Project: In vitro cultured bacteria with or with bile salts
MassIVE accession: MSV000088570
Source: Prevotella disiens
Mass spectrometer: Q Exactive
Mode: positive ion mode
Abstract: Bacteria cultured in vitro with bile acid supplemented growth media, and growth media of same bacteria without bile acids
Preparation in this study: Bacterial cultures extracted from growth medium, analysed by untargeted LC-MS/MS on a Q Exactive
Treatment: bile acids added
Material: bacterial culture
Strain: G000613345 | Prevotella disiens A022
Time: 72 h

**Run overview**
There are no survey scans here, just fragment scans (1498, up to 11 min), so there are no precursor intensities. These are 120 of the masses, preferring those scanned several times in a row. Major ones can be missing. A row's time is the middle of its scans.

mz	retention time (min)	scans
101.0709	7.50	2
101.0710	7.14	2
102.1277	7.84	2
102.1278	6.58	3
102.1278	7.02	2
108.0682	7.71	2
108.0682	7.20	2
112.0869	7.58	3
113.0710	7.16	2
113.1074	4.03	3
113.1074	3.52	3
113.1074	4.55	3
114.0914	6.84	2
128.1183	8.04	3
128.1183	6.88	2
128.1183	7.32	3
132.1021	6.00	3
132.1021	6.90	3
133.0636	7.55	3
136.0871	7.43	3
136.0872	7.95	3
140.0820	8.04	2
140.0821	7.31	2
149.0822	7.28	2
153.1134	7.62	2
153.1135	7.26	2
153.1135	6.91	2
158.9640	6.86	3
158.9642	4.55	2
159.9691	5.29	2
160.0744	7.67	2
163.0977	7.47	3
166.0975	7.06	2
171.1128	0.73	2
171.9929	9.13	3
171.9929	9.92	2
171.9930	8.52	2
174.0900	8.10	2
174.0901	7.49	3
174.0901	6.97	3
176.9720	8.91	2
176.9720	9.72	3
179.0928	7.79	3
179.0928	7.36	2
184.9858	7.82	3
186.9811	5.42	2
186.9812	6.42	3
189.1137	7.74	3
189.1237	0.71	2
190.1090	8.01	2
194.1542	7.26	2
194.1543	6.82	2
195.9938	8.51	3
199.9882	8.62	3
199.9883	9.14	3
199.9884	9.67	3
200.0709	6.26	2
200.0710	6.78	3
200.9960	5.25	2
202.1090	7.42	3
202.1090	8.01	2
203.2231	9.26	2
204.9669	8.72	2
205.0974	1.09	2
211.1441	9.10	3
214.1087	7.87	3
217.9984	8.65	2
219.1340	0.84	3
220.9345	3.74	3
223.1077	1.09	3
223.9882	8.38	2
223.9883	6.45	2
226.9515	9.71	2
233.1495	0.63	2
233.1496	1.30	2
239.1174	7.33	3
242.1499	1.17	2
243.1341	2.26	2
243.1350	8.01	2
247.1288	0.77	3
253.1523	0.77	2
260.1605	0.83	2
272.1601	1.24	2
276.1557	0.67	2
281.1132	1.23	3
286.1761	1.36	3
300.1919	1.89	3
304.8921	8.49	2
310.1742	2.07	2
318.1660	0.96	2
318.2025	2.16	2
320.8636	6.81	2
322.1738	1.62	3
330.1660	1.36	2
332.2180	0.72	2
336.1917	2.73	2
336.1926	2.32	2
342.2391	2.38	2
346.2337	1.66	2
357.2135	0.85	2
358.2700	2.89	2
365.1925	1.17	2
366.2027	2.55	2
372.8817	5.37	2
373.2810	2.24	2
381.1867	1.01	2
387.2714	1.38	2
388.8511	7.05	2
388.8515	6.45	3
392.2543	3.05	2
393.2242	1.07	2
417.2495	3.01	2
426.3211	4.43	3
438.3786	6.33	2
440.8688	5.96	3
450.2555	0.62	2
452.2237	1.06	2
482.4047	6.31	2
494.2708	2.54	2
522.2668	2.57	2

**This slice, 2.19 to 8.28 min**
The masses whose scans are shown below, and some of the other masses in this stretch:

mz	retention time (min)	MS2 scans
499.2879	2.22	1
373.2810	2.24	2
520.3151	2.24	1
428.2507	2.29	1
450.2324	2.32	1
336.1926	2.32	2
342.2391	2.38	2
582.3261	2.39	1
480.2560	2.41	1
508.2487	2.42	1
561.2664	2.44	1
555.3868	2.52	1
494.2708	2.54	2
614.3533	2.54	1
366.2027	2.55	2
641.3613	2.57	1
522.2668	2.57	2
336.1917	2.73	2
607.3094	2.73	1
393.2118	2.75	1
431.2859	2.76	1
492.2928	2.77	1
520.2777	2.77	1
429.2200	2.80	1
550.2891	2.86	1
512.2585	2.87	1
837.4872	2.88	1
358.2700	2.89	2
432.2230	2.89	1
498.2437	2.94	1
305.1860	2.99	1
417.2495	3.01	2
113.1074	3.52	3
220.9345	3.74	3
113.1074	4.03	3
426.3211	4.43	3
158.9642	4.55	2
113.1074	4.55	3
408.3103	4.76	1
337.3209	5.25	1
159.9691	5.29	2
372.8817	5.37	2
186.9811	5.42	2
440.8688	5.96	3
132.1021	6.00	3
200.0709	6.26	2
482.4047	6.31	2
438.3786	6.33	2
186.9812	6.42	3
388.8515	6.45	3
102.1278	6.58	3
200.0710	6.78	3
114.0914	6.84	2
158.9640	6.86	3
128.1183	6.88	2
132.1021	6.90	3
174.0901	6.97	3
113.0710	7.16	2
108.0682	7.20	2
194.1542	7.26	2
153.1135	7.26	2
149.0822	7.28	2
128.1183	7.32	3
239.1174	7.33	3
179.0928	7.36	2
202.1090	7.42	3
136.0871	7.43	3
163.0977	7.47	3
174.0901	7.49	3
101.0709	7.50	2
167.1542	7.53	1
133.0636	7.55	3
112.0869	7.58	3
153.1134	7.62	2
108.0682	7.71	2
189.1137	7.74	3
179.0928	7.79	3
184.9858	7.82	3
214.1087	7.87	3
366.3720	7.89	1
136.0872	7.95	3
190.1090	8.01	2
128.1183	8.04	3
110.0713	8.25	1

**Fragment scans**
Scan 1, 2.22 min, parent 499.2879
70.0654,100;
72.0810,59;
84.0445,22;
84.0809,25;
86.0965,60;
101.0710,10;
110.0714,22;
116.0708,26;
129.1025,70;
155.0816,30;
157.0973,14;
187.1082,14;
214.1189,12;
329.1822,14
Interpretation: Likely formula C22H38N6O7 ([M+H]+, ion C22H39N6O7+). Estimated probability 0.76.
Peaks:
  70.0654: C4H8N+
  72.0810: C4H10N+
  84.0445: C4H6NO+
  84.0809: C5H10N+
  86.0965: C5H12N+
  101.0710: C4H9N2O+
  110.0714: C5H8N3+
  116.0708: C5H10NO2+
  129.1025: C6H13N2O+
  155.0816: C7H11N2O2+
  157.0973: C7H13N2O2+
  187.1082: C8H15N2O3+
  214.1189: C9H16N3O3+
  329.1822: C14H25N4O5+

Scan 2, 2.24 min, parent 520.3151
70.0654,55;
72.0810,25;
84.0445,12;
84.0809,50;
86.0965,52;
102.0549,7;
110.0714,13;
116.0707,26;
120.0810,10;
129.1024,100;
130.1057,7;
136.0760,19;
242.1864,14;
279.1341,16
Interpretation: Fragments with one fitting formula: 136.0760 C8H10NO+, 129.1024 C6H13N2O+, 120.0810 C8H10N+, 116.0707 C5H10NO2+, 110.0714 C5H8N3+, 102.0549 C4H8NO2+, 86.0965 C5H12N+, 84.0809 C5H10N+, 84.0445 C4H6NO+, 72.0810 C4H10N+, 70.0654 C4H8N+. Often a marker: 136.0760 (tyrosine immonium), 86.0965 (leucine or isoleucine immonium), 84.0809 (lysine or pipecolate immonium); isomers are possible.

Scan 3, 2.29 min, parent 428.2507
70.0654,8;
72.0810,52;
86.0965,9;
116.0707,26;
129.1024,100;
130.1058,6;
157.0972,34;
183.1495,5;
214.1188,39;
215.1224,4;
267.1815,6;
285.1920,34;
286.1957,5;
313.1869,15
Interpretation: [M+H]+ of C19H33N5O6; a weak lead is CC(C)C(NC(=O)CN)C(=O)NCC(=O)NC(C(=O)N1CCCC1C(=O)O)C(C)C or something close to it. Estimated probability 0.60.
Peaks:
  70.0654: C4H8N+
  72.0810: C4H10N+
  86.0965: C5H12N+
  116.0707: C5H10NO2+
  129.1024: C6H13N2O+
  157.0972: C7H13N2O2+
  183.1495: C10H19N2O+
  214.1188: C9H16N3O3+
  285.1920: C13H25N4O3+
  313.1869: C14H25N4O4+

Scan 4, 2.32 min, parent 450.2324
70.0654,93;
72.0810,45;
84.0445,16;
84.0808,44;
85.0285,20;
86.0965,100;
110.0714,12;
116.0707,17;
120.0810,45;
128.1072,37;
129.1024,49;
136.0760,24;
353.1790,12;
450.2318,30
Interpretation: Comes out with scan 3, and together they fit one molecule, C19H33N5O6, as [M+H]+ there and [M+Na]+ here. Going by this scan only: Fragments with one fitting formula: 136.0760 C8H10NO+, 129.1024 C6H13N2O+, 128.1072 C7H14NO+, 120.0810 C8H10N+, 116.0707 C5H10NO2+, 110.0714 C5H8N3+, 86.0965 C5H12N+, 85.0285 C4H5O2+, 84.0808 C5H10N+, 84.0445 C4H6NO+, 72.0810 C4H10N+, 70.0654 C4H8N+. Often a marker: 136.0760 (tyrosine immonium), 120.0810 (phenylalanine immonium), 86.0965 (leucine or isoleucine immonium); isomers are possible.

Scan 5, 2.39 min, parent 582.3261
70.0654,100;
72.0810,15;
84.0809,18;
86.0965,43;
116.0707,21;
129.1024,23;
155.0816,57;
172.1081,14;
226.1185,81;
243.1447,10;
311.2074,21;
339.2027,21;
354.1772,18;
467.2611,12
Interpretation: Likely formula C26H43N7O8 ([M+H]+, ion C26H44N7O8+). This scan alone may not settle the call. Estimated probability 0.83.
Possible structures for C26H43N7O8 [M+H]+ (probability):
  CC(C)C(NC(=O)C1CCCN1C(=O)CN)C(=O)NCC(=O)N1CCCC1C(=O)NC(C(=O)NCC(=O)O)C(C)C (in silico) 15%
  something else 85%
Peaks:
  70.0654: C4H8N+
  72.0810: C4H10N+
  84.0809: C5H10N+
  86.0965: C5H12N+
  116.0707: C5H10NO2+
  129.1024: C6H13N2O+
  155.0816: C7H11N2O2+
  172.1081: C7H14N3O2+
  226.1185: C10H16N3O3+
  243.1447: C10H19N4O3+
  354.1772: C15H24N5O5+
  467.2611: C21H35N6O6+

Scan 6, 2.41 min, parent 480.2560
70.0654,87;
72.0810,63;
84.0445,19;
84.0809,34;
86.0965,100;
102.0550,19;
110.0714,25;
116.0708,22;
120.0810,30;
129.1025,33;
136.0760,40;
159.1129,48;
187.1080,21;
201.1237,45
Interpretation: Tentative composition C20H38N3O10+. Another ion of the same compound would help confirm this. Estimated probability 0.84.
Peaks:
  70.0654: C4H8N+
  72.0810: C4H10N+
  84.0445: C4H6NO+
  84.0809: C5H10N+
  86.0965: C5H12N+
  102.0550: C4H8NO2+
  110.0714: C5H8N3+
  116.0708: C5H10NO2+
  120.0810: C8H10N+
  129.1025: C6H13N2O+
  136.0760: C8H10NO+
  159.1129: C7H15N2O2+
  187.1080: C8H15N2O3+
  201.1237: C9H17N2O3+

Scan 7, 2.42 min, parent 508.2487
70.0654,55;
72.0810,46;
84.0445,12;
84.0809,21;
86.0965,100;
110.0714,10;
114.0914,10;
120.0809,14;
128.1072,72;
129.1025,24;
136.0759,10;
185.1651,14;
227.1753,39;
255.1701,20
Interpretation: Fragments with one fitting formula: 136.0759 C8H10NO+, 129.1025 C6H13N2O+, 128.1072 C7H14NO+, 120.0809 C8H10N+, 114.0914 C6H12NO+, 110.0714 C5H8N3+, 86.0965 C5H12N+, 84.0809 C5H10N+, 84.0445 C4H6NO+, 72.0810 C4H10N+, 70.0654 C4H8N+. Often a marker: 86.0965 (leucine or isoleucine immonium), 84.0809 (lysine or pipecolate immonium), 70.0654 (proline immonium); isomers are possible.

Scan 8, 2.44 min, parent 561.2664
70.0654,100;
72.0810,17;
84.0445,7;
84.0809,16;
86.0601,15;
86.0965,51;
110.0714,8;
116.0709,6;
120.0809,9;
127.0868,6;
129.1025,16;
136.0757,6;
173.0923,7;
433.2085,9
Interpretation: Likely formula C26H36N6O8 ([M+H]+, ion C26H37N6O8+). Estimated probability 0.76. Class: Polypeptides.
Peaks:
  70.0654: C4H8N+
  72.0810: C4H10N+
  84.0445: C4H6NO+
  84.0809: C5H10N+
  86.0601: C4H8NO+
  86.0965: C5H12N+
  110.0714: C5H8N3+
  116.0709: C5H10NO2+
  120.0809: C8H10N+
  127.0868: C6H11N2O+
  129.1025: C6H13N2O+
  136.0757: C8H10NO+
  173.0923: C7H13N2O3+
  433.2085: C21H29N4O6+

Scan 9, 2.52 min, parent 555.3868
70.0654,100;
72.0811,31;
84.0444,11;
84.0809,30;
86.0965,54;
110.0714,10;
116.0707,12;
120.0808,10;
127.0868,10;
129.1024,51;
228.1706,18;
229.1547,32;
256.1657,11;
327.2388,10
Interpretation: Likely formula C27H50N6O6 ([M+H]+, ion C27H51N6O6+). Estimated probability 0.81.
Peaks:
  70.0654: C4H8N+
  72.0811: C4H10N+
  84.0444: C4H6NO+
  84.0809: C5H10N+
  86.0965: C5H12N+
  110.0714: C5H8N3+
  116.0707: C5H10NO2+
  120.0808: C8H10N+
  127.0868: C6H11N2O+
  129.1024: C6H13N2O+
  228.1706: C11H22N3O2+
  229.1547: C11H21N2O3+
  256.1657: C12H22N3O3+
  327.2388: C16H31N4O3+

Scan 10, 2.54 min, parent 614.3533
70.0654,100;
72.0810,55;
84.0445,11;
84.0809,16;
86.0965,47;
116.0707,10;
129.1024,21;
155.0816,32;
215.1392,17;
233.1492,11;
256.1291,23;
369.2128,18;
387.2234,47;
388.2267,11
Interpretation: Likely formula C27H47N7O9 ([M+H]+, ion C27H48N7O9+). Estimated probability 0.78.
Peaks:
  70.0654: C4H8N+
  72.0810: C4H10N+
  84.0445: C4H6NO+
  84.0809: C5H10N+
  86.0965: C5H12N+
  116.0707: C5H10NO2+
  129.1024: C6H13N2O+
  155.0816: C7H11N2O2+
  215.1392: C10H19N2O3+
  233.1492: C10H21N2O4+
  256.1291: C11H18N3O4+
  387.2234: C17H31N4O6+

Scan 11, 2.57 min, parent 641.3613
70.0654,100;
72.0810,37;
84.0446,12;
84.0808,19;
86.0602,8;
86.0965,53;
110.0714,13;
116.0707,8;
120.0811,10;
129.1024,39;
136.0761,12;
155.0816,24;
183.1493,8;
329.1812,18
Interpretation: Fragments with one fitting formula: 155.0816 C7H11N2O2+, 136.0761 C8H10NO+, 129.1024 C6H13N2O+, 120.0811 C8H10N+, 116.0707 C5H10NO2+, 110.0714 C5H8N3+, 86.0965 C5H12N+, 86.0602 C4H8NO+, 84.0808 C5H10N+, 84.0446 C4H6NO+, 72.0810 C4H10N+, 70.0654 C4H8N+. Often a marker: 86.0965 (leucine or isoleucine immonium), 84.0808 (lysine or pipecolate immonium), 70.0654 (proline immonium); isomers are possible.

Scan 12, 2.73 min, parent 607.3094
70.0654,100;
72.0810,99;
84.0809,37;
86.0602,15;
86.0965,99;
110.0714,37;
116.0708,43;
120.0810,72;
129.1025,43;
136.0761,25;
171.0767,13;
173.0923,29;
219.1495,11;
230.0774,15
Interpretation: Likely formula C28H42N6O9 ([M+H]+, ion C28H43N6O9+). This scan alone may not settle the call. Estimated probability 0.88.
Possible structures for C28H42N6O9 [M+H]+ (probability):
  CCC(C)C(NC(=O)C(CC(=O)O)NC(=O)C(CC(N)=O)NC(=O)C(NC(=O)C(N)Cc1ccccc1)C(C)C)C(=O)O (in silico) 6%
  CC(C)CC(NC(=O)C(CC(=O)O)NC(=O)C(CC(N)=O)NC(=O)C(NC(=O)C(N)Cc1ccccc1)C(C)C)C(=O)O (in silico) 4%
  something else 90%
Peaks:
  70.0654: C4H8N+
  72.0810: C4H10N+
  84.0809: C5H10N+
  86.0602: C4H8NO+
  86.0965: C5H12N+
  110.0714: C5H8N3+
  116.0708: C5H10NO2+
  120.0810: C8H10N+
  129.1025: C6H13N2O+
  136.0761: C8H10NO+
  171.0767: C7H11N2O3+
  173.0923: C7H13N2O3+
  219.1495: C13H19N2O+
  230.0774: C8H12N3O5+

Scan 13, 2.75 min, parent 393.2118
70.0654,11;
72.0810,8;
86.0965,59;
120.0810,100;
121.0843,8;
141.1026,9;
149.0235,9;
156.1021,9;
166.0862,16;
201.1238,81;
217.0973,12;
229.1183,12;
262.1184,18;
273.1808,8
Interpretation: [M+H]+ of C19H28N4O5; a weak lead is Asn-Ile-Phe, CCC(C)C(NC(=O)C(N)CC(N)=O)C(=O)NC(Cc1ccccc1)C(=O)O or something close to it. Estimated probability 0.51.
Peaks:
  70.0654: C4H8N+
  72.0810: C4H10N+
  86.0965: C5H12N+
  120.0810: C8H10N+
  141.1026: C7H13N2O+
  149.0235: C8H5O3+
  156.1021: C8H14NO2+
  166.0862: C9H12NO2+
  201.1238: C9H17N2O3+
  217.0973: C12H13N2O2+
  229.1183: C10H17N2O4+
  262.1184: C13H16N3O3+
  273.1808: C13H25N2O4+

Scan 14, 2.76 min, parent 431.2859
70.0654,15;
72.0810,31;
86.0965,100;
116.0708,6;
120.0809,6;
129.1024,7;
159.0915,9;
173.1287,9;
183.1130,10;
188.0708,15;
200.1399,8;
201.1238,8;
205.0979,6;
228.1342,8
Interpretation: Likely formula C20H38N4O6 ([M+H]+, ion C20H39N4O6+). Estimated probability 0.90.
Peaks:
  70.0654: C4H8N+
  72.0810: C4H10N+
  86.0965: C5H12N+
  116.0708: C5H10NO2+
  120.0809: C8H10N+
  129.1024: C6H13N2O+
  159.0915: C10H11N2+
  173.1287: C8H17N2O2+
  183.1130: C9H15N2O2+
  188.0708: C11H10NO2+
  200.1399: C9H18N3O2+
  201.1238: C9H17N2O3+
  205.0979: C11H13N2O2+
  228.1342: C10H18N3O3+

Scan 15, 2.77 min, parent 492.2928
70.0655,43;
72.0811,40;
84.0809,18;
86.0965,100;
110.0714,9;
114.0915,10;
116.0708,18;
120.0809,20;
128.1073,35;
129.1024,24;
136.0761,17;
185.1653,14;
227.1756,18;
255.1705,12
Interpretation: Fragments with one fitting formula: 136.0761 C8H10NO+, 129.1024 C6H13N2O+, 128.1073 C7H14NO+, 120.0809 C8H10N+, 116.0708 C5H10NO2+, 114.0915 C6H12NO+, 110.0714 C5H8N3+, 86.0965 C5H12N+, 84.0809 C5H10N+, 72.0811 C4H10N+, 70.0655 C4H8N+. Often a marker: 136.0761 (tyrosine immonium), 120.0809 (phenylalanine immonium), 86.0965 (leucine or isoleucine immonium); isomers are possible.

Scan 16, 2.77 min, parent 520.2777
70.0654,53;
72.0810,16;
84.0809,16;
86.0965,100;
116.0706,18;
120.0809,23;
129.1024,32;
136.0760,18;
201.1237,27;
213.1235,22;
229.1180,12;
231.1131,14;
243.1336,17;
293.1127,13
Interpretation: Fragments with one fitting formula: 136.0760 C8H10NO+, 129.1024 C6H13N2O+, 120.0809 C8H10N+, 116.0706 C5H10NO2+, 86.0965 C5H12N+, 84.0809 C5H10N+, 72.0810 C4H10N+, 70.0654 C4H8N+. Often a marker: 136.0760 (tyrosine immonium), 120.0809 (phenylalanine immonium), 86.0965 (leucine or isoleucine immonium); isomers are possible.

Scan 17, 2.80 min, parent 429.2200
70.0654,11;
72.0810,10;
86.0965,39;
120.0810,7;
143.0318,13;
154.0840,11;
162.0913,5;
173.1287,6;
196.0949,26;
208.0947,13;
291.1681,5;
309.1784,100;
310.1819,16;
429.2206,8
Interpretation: Fragments with one fitting formula: 173.1287 C8H17N2O2+, 120.0810 C8H10N+, 86.0965 C5H12N+, 72.0810 C4H10N+, 70.0654 C4H8N+. Often a marker: 86.0965 (leucine or isoleucine immonium); isomers are possible.

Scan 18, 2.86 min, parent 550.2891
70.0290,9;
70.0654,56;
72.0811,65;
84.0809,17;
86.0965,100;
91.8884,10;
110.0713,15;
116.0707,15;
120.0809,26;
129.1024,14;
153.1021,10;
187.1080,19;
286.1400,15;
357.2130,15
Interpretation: Fragments with one fitting formula: 129.1024 C6H13N2O+, 120.0809 C8H10N+, 116.0707 C5H10NO2+, 110.0713 C5H8N3+, 86.0965 C5H12N+, 84.0809 C5H10N+, 72.0811 C4H10N+, 70.0654 C4H8N+, 70.0290 C3H4NO+. Often a marker: 120.0809 (phenylalanine immonium), 110.0713 (histidine immonium), 86.0965 (leucine or isoleucine immonium); isomers are possible.

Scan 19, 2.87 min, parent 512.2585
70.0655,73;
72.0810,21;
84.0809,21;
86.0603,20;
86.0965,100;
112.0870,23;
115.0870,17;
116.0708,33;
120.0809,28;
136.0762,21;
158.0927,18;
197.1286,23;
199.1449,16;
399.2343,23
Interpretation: Likely formula C22H39N3O9 ([M+Na]+, ion C22H39N3NaO9+). Another ion of the same compound would help confirm this. Estimated probability 0.85.
Peaks:
  70.0655: C4H8N+
  72.0810: C4H10N+
  84.0809: C5H10N+
  86.0603: C4H8NO+
  86.0965: C5H12N+
  112.0870: C5H10N3+
  115.0870: C5H11N2O+
  116.0708: C5H10NO2+
  120.0809: C8H10N+
  136.0762: C8H10NO+
  158.0927: C6H12N3O2+
  197.1286: C10H17N2O2+

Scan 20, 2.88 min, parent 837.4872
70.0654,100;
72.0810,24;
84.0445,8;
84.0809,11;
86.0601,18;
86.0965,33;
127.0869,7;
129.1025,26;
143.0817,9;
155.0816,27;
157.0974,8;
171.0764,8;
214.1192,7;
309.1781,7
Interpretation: Fragments with one fitting formula: 171.0764 C7H11N2O3+, 157.0974 C7H13N2O2+, 155.0816 C7H11N2O2+, 143.0817 C6H11N2O2+, 129.1025 C6H13N2O+, 127.0869 C6H11N2O+, 86.0965 C5H12N+, 86.0601 C4H8NO+, 84.0809 C5H10N+, 84.0445 C4H6NO+, 72.0810 C4H10N+, 70.0654 C4H8N+. Often a marker: 86.0965 (leucine or isoleucine immonium), 70.0654 (proline immonium); isomers are possible.

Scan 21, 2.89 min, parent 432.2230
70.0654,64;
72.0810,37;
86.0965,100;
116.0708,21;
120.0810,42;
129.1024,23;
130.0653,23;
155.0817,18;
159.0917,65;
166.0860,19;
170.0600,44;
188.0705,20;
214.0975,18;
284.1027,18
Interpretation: Likely formula C21H29N5O5 ([M+H]+, ion C21H30N5O5+). This scan alone may not settle the call. Estimated probability 0.72.
Peaks:
  70.0654: C4H8N+
  72.0810: C4H10N+
  86.0965: C5H12N+
  116.0708: C5H10NO2+
  120.0810: C8H10N+
  129.1024: C6H13N2O+
  130.0653: C9H8N+
  155.0817: C7H11N2O2+
  159.0917: C10H11N2+
  166.0860: C9H12NO2+
  170.0600: C11H8NO+
  188.0705: C11H10NO2+
  214.0975: C12H12N3O+
  284.1027: C15H14N3O3+

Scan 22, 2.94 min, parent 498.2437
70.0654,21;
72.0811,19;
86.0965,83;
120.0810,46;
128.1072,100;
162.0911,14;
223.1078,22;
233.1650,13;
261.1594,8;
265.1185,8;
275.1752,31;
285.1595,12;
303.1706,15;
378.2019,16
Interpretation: Likely formula C23H35N3O9 ([M+H]+, ion C23H36N3O9+). This scan alone may not settle the call. Estimated probability 0.72.
Peaks:
  70.0654: C4H8N+
  72.0811: C4H10N+
  86.0965: C5H12N+
  120.0810: C8H10N+
  128.1072: C7H14NO+
  162.0911: C10H12NO+
  223.1078: C11H15N2O3+
  233.1650: C14H21N2O+
  261.1594: C15H21N2O2+
  265.1185: C13H17N2O4+
  275.1752: C16H23N2O2+
  285.1595: C17H21N2O2+
  303.1706: C17H23N2O3+
  378.2019: C19H28N3O5+

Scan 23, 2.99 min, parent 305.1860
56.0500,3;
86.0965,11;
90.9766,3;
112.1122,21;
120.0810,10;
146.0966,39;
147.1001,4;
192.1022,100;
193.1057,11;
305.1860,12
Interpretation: Likely formula C17H24N2O3 ([M+H]+, ion C17H25N2O3+). Estimated probability 0.76.
Peaks:
  86.0965: C5H12N+
  112.1122: C7H14N+
  120.0810: C8H10N+
  146.0966: C10H12N+
  192.1022: C11H14NO2+
  305.1860: C17H25N2O3+ (precursor)

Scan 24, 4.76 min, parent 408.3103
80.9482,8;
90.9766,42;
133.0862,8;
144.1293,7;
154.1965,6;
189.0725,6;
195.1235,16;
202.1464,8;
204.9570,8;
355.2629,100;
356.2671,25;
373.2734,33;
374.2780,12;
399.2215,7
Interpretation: [M+NH4]+ of C24H38O4; a weak lead is 7alpha-hydroxy-3-oxo-5beta-cholan-24-oate, CC(CCC(=O)O)C1CCC2C3C(O)CC4CC(=O)CCC4(C)C3CCC12C or something close to it. Estimated probability 0.56.
Possible structures for C24H38O4 [M+NH4]+ (probability):
  7alpha-hydroxy-3-oxo-5beta-cholan-24-oate, CC(CCC(=O)O)C1CCC2C3C(O)CC4CC(=O)CCC4(C)C3CCC12C 36%
  Apocholic acid, CC(CCC(=O)O)C1CCC2=C3CCC4CC(O)CCC4(C)C3CC(O)C21C 31%
  3beta,6beta-Dihydroxychol-4-en-24-oic Acid, CC(CCC(=O)O)C1CCC2C3CC(O)C4=CC(O)CCC4(C)C3CCC12C 8%
  something else 25%
Peaks:
  355.2629: C24H35O2+ (loss of 2 H2O + NH3)
  373.2734: C24H37O3+ (loss of H2O + NH3)

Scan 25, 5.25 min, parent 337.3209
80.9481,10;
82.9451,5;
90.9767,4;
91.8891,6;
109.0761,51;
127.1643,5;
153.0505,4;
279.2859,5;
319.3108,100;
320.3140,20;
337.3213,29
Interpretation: Likely formula C21H40N2O ([M+H]+, ion C21H41N2O+). Estimated probability 0.89.
Peaks:
  109.0761: C6H9N2+
  319.3108: C21H39N2+ (loss of H2O)
  337.3213: C21H41N2O+ (precursor)

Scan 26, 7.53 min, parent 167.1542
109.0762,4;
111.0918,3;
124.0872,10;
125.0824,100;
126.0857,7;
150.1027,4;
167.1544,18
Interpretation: Tentative composition C10H19N2+. This spectrum alone may not be enough to confirm it. Some main peaks are unassigned, so the spectrum may be mixed.

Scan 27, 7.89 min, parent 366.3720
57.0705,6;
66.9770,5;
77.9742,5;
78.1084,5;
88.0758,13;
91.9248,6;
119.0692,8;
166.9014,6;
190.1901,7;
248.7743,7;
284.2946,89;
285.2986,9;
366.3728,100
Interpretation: Ion formula C24H48NO+; adduct and structure open. This scan alone may not settle the call. Estimated probability 0.97.
Possible structures for C24H47NO [M+H]+ (probability):
  N-cyclohexyloctadecanamide, CCCCCCCCCCCCCCCCCC(=O)NC1CCCCC1 25%
  N-cyclohexyl-7-ethyl-2-pentylundecanamide, CCCCCC(CCCCC(CC)CCCC)C(=O)NC1CCCCC1 4%
  something else 71%
Peaks:
  57.0705: C4H9+
  88.0758: C4H10NO+
  284.2946: C18H38NO+ (loss of C6H10)
  366.3728: C24H48NO+ (precursor)

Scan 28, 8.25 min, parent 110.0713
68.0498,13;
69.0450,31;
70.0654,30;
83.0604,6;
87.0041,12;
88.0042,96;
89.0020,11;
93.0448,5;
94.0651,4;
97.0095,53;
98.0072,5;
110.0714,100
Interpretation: Ion formula C5H8N3+; adduct and structure open. This scan alone may not settle the call.

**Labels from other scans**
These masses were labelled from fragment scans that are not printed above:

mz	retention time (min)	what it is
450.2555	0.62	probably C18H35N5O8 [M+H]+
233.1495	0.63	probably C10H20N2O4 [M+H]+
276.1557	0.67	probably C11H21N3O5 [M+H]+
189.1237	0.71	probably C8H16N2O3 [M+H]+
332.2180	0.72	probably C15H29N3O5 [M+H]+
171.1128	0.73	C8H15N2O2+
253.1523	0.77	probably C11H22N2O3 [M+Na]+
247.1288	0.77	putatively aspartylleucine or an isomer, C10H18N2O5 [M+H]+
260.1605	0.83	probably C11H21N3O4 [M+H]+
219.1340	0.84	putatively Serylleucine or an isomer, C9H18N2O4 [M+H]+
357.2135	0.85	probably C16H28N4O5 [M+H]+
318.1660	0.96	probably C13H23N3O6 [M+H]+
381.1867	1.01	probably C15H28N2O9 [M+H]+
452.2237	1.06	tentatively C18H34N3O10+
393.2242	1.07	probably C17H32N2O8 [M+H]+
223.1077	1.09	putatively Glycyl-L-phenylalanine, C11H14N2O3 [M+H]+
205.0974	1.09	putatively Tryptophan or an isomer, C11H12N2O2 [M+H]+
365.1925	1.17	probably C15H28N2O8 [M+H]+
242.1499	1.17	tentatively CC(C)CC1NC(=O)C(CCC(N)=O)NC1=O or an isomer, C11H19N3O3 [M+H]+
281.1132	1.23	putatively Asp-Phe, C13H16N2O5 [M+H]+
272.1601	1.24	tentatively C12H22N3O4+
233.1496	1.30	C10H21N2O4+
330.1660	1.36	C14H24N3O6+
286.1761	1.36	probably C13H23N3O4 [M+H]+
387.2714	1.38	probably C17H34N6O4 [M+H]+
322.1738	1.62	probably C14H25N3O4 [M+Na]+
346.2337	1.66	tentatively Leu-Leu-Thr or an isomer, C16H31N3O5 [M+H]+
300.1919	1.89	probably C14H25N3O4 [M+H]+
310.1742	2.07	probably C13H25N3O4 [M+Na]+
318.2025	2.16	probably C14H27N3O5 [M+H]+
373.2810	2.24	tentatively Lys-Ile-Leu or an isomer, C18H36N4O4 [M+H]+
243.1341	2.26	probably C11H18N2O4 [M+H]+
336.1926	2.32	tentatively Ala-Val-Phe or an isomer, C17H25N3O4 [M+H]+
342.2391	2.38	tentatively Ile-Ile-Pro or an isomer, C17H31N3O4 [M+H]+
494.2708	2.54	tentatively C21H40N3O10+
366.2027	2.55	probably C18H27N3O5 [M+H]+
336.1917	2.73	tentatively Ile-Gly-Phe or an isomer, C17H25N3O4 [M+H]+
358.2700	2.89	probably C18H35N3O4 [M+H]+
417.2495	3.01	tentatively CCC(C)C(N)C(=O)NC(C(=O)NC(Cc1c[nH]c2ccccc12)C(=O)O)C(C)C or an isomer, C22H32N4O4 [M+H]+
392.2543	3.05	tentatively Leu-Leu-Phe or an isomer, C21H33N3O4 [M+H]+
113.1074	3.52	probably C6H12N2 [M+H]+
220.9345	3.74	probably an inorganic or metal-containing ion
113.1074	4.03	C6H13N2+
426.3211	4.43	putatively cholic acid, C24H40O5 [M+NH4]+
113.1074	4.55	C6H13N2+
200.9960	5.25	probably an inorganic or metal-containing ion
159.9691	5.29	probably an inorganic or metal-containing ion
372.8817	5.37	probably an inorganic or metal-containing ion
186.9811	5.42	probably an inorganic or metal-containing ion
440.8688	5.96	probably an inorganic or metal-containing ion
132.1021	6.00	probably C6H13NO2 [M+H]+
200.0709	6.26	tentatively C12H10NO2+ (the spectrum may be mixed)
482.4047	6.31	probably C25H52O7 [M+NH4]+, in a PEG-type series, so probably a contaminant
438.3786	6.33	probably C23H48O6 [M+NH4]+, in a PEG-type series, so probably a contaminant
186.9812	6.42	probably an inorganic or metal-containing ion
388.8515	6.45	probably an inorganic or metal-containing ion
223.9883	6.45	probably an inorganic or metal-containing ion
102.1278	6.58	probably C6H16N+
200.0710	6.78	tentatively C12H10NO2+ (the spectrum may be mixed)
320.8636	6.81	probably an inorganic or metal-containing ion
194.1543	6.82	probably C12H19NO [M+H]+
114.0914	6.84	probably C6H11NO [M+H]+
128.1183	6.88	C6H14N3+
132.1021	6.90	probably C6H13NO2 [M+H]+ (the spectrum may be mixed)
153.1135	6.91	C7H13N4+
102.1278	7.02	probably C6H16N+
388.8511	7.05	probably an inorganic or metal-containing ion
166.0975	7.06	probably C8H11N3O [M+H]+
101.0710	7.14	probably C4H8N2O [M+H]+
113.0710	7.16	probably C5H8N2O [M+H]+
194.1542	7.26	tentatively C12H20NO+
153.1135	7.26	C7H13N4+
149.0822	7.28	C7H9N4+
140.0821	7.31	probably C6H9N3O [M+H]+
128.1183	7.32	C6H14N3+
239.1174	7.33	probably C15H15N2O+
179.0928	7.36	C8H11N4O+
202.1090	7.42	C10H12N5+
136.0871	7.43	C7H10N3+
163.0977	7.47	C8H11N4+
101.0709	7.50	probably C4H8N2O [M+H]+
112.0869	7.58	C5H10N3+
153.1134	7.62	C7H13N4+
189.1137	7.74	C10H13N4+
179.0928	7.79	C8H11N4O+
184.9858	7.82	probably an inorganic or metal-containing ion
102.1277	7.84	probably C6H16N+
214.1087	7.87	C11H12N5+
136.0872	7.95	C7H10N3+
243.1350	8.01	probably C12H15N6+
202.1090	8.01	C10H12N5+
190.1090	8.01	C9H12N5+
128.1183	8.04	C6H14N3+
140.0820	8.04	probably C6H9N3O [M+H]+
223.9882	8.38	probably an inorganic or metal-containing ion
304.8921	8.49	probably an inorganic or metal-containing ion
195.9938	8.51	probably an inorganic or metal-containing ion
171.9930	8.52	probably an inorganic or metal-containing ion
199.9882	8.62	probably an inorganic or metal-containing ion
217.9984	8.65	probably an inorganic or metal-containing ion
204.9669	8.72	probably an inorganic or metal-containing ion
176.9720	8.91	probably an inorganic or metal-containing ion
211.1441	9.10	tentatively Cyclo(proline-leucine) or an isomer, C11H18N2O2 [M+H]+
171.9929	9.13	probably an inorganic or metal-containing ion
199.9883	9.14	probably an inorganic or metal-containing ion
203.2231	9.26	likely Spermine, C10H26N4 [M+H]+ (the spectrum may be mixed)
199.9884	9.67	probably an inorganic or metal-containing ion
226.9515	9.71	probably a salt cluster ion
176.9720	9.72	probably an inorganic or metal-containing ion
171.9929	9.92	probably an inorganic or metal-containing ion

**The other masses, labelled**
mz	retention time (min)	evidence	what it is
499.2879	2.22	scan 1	probably C22H38N6O7 [M+H]+
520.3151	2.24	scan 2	unassigned
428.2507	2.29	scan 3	tentatively CC(C)C(NC(=O)CN)C(=O)NCC(=O)NC(C(=O)N1CCCC1C(=O)O)C(C)C or an isomer, C19H33N5O6 [M+H]+
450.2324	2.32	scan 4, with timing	probably [M+Na]+ of the molecule that gives 428.2507 (C19H33N5O6)
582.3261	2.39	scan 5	probably C26H43N7O8 [M+H]+
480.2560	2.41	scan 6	tentatively C20H38N3O10+
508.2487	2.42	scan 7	unassigned
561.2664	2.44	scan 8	probably C26H36N6O8 [M+H]+
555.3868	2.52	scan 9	probably C27H50N6O6 [M+H]+
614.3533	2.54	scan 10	probably C27H47N7O9 [M+H]+
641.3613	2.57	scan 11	unassigned
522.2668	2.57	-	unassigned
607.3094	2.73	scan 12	probably C28H42N6O9 [M+H]+
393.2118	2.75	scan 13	tentatively Asn-Ile-Phe or an isomer, C19H28N4O5 [M+H]+
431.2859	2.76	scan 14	probably C20H38N4O6 [M+H]+
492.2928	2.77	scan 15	unassigned
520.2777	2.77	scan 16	unassigned
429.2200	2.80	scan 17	unassigned
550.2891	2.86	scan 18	unassigned
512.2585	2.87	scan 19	probably C22H39N3O9 [M+Na]+
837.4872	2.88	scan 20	unassigned
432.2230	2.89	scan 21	probably C21H29N5O5 [M+H]+
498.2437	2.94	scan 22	probably C23H35N3O9 [M+H]+
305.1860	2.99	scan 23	probably C17H24N2O3 [M+H]+
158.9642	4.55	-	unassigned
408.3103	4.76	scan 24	tentatively 7alpha-hydroxy-3-oxo-5beta-cholan-24-oate or an isomer, C24H38O4 [M+NH4]+
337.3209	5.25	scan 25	probably C21H40N2O [M+H]+
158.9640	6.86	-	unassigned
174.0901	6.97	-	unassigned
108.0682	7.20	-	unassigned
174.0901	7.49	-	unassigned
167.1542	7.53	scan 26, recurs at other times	tentatively C10H19N2+ (the spectrum may be mixed) (perhaps background, or a peak's tail)
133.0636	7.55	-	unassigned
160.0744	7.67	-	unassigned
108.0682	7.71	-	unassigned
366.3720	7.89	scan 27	probably C24H48NO+
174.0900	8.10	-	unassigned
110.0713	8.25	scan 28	probably C5H8N3+

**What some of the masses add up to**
- At 2.29 min, 2 masses probably come from one molecule, tentatively CC(C)C(NC(=O)CN)C(=O)NCC(=O)NC(C(=O)N1CCCC1C(=O)O)C(C)C or an isomer (C19H33N5O6): 428.2507 [M+H]+ and 450.2324 [M+Na]+.